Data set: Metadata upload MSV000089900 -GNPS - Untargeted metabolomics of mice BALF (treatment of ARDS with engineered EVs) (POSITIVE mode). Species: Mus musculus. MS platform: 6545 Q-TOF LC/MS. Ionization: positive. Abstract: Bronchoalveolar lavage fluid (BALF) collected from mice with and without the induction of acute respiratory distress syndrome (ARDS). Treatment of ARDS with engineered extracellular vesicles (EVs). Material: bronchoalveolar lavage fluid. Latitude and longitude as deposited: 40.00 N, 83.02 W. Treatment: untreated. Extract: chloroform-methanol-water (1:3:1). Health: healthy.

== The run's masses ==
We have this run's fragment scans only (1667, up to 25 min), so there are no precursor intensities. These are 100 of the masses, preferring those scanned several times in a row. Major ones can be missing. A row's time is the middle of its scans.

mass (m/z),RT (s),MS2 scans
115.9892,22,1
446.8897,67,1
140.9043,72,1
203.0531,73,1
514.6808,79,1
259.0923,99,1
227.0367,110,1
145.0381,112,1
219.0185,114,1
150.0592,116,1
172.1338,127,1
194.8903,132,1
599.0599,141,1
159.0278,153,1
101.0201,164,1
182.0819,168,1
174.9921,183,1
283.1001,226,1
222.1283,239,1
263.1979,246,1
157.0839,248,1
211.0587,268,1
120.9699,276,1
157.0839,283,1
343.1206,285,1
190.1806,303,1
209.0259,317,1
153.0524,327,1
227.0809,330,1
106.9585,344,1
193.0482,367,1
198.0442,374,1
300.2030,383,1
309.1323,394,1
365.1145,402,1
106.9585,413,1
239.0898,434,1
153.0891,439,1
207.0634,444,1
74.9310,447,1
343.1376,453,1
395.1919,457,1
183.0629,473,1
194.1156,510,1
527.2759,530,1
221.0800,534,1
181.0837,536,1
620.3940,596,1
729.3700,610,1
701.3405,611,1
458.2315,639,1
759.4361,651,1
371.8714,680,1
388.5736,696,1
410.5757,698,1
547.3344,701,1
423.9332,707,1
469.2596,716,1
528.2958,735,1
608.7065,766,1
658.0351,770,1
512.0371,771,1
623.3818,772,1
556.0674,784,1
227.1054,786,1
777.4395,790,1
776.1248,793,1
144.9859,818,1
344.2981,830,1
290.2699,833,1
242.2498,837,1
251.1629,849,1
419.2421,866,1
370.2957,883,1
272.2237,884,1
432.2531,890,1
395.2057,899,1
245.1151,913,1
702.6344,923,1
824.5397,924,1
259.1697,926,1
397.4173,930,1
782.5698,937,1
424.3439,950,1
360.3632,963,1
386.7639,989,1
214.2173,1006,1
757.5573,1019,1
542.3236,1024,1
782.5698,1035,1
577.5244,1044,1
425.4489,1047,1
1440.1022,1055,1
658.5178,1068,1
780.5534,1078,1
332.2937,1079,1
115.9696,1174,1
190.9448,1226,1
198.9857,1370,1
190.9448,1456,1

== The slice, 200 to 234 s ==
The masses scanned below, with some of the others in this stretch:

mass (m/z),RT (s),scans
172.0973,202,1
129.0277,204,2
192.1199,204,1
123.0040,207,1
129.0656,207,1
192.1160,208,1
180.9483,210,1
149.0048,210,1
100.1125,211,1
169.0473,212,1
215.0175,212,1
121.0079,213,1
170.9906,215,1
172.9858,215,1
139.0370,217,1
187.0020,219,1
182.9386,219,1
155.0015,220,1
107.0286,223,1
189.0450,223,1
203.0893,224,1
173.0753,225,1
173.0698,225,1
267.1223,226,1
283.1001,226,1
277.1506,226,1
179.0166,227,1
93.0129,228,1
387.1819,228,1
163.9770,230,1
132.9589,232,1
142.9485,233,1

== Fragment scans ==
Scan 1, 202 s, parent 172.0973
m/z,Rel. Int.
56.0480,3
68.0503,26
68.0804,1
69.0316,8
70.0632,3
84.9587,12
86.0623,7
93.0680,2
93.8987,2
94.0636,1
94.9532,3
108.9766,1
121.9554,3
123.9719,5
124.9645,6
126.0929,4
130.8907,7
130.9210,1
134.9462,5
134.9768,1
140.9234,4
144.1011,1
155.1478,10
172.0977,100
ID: Likely formula C8H13NO3 ([M+H]+, ion C8H14NO3+).

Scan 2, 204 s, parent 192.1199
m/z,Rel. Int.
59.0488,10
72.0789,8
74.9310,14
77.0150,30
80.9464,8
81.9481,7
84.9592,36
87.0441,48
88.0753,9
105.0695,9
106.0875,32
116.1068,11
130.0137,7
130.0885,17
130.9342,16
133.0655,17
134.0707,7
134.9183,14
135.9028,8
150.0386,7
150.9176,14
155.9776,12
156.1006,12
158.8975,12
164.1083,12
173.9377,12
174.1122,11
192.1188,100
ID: No annotation.

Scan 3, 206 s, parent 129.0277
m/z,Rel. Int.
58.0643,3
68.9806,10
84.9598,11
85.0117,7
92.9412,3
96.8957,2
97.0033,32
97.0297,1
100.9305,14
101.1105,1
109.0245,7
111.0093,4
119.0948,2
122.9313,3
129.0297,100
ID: Likely inorganic or metal-containing ion. A better scan would help confirm this. Confidence 0.71.

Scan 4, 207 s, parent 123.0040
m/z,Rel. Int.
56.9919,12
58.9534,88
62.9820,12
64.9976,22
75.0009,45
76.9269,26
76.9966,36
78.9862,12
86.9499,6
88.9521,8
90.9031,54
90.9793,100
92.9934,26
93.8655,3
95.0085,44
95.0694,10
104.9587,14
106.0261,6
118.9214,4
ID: Likely inorganic or metal-containing ion. A better scan would help confirm this. Confidence 0.75.

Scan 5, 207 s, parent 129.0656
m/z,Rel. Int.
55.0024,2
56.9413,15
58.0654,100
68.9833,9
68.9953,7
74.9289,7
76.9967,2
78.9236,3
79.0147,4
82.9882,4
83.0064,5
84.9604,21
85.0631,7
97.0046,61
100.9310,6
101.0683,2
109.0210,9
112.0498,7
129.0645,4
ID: Likely formula C5H8N2O2 ([M+H]+, ion C5H9N2O2+). Confidence 0.79.
Peaks: 58.0654 = C3H8N+
Candidates for C5H8N2O2 [M+H]+, with the chance of each: 5,5-Dimethylhydantoin, CC1(C)NC(=O)NC1=O: 23% | 4-ethyl-5-hydroxy-1,3-dihydroimidazol-2-one, CCc1[nH]c(=O)[nH]c1O: 7% | other: 70%

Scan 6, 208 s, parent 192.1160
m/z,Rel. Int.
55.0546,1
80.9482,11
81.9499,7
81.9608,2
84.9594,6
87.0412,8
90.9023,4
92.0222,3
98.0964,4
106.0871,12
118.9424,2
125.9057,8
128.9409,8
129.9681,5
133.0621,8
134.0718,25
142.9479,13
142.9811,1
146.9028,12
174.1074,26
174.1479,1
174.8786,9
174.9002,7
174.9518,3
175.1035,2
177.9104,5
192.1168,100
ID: Not annotated.

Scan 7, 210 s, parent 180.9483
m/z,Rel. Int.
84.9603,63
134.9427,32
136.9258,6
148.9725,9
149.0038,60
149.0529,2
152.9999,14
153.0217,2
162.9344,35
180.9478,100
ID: Likely inorganic or metal-containing ion. Confidence 0.80.

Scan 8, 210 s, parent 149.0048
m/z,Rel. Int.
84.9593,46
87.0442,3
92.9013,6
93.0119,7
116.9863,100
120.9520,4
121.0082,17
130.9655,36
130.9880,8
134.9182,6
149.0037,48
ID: Likely inorganic or metal-containing ion. Confidence 0.80.

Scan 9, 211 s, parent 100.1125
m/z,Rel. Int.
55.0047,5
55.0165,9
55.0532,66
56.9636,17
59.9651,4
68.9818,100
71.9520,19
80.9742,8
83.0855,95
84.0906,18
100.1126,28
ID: The ion is C6H14N+. A better scan would help confirm this.

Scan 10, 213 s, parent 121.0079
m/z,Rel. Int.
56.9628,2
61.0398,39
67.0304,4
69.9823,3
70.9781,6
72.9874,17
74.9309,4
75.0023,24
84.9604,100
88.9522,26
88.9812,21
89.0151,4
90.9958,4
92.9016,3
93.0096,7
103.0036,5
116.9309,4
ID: Likely inorganic or metal-containing ion. A better scan would help confirm this. Confidence 0.78.

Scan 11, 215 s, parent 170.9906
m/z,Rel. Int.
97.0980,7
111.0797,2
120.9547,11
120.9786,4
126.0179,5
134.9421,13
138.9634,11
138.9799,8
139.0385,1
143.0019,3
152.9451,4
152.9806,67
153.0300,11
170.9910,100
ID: Likely formula C4H4O6 ([M+Na]+, ion C4H4NaO6+). Confidence 0.92.
Peaks: 170.9910 = precursor | 152.9806 = C4H2NaO5+ | 138.9634 = C3NaO5+
Candidates for C4H4O6 [M+Na]+, with the chance of each: dihydroxyfumaric acid, O=C(O)C(O)=C(O)C(=O)O: 25% | O=C1OC(O)(O)C(O)=C1O (in silico): 6% | other: 69%

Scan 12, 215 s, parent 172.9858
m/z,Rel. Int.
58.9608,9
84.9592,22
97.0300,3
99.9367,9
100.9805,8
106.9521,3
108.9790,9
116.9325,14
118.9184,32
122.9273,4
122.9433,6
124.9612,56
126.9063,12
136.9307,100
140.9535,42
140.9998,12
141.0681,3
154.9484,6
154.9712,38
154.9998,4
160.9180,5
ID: Likely inorganic or metal-containing ion. Confidence 0.80.

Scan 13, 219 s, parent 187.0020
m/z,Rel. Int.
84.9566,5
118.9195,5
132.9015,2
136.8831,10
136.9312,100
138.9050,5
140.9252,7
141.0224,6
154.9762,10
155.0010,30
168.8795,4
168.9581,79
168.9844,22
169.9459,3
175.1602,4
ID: Likely inorganic or metal-containing ion. Confidence 0.80.

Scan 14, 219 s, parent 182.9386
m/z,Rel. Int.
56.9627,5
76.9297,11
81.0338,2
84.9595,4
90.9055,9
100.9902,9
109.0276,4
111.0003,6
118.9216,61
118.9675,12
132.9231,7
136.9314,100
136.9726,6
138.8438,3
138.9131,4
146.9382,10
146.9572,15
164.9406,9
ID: Likely inorganic or metal-containing ion. Confidence 0.80.

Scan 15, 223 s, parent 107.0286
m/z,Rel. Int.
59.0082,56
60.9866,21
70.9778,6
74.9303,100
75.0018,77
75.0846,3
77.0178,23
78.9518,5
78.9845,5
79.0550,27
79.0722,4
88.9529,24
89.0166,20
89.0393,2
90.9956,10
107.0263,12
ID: Precursor loses CH2O to 77.0178, CH4O to 75.0018, C2H6O to 60.9866.

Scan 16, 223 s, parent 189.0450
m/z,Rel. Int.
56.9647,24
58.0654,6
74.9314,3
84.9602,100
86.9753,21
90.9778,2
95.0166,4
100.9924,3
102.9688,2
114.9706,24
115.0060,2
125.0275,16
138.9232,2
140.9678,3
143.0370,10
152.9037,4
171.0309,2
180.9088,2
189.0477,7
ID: Probably not a sample metabolite as such: calcium adduct ion, CaC6H13O4+. Confidence 0.72.

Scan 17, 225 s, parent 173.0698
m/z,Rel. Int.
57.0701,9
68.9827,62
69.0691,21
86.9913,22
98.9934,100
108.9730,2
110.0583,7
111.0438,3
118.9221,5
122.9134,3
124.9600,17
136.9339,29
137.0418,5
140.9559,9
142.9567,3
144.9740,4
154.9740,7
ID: No confident match or formula.

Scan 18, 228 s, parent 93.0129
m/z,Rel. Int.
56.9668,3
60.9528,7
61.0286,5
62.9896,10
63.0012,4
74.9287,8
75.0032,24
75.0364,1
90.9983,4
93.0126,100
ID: Precursor loses H2O to 75.0032, CH2O to 63.0012.

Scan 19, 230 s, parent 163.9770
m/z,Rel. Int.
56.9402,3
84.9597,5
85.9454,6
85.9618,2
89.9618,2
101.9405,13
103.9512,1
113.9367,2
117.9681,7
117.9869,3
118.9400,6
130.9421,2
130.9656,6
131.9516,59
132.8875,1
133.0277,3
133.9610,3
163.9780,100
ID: Likely inorganic or metal-containing ion. Confidence 0.80.

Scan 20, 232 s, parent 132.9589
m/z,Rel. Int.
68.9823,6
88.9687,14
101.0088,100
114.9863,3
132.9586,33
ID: Likely inorganic or metal-containing ion. A better scan would help confirm this. Confidence 0.75.

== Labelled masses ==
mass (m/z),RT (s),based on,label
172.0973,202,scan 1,probably C8H13NO3 [M+H]+
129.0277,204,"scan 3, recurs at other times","probably an inorganic or metal-containing ion (perhaps background, or a peak's tail)"
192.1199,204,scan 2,not assigned
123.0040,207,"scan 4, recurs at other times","probably an inorganic or metal-containing ion (perhaps background, or a peak's tail)"
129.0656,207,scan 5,probably C5H8N2O2 [M+H]+
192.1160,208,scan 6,not assigned
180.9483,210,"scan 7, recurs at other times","probably an inorganic or metal-containing ion (perhaps background, or a peak's tail)"
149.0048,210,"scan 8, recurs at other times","probably an inorganic or metal-containing ion (perhaps background, or a peak's tail)"
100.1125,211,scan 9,probably C6H14N+
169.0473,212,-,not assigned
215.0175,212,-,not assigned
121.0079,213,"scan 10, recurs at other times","probably an inorganic or metal-containing ion (perhaps background, or a peak's tail)"
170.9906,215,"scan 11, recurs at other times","probably C4H4O6 [M+Na]+ (perhaps background, or a peak's tail)"
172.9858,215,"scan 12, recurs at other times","probably an inorganic or metal-containing ion (perhaps background, or a peak's tail)"
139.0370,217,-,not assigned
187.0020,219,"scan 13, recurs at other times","probably an inorganic or metal-containing ion (perhaps background, or a peak's tail)"
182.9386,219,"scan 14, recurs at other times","probably an inorganic or metal-containing ion (perhaps background, or a peak's tail)"
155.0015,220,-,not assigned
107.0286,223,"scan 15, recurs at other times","not assigned (perhaps background, or a peak's tail)"
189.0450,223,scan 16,probably a calcium adduct ion
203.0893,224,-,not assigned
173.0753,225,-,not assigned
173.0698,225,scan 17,not assigned
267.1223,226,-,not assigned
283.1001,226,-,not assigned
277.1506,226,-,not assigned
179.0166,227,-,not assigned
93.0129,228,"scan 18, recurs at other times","not assigned (perhaps background, or a peak's tail)"
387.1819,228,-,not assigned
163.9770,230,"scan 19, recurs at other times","probably an inorganic or metal-containing ion (perhaps background, or a peak's tail)"
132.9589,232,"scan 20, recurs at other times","probably an inorganic or metal-containing ion (perhaps background, or a peak's tail)"
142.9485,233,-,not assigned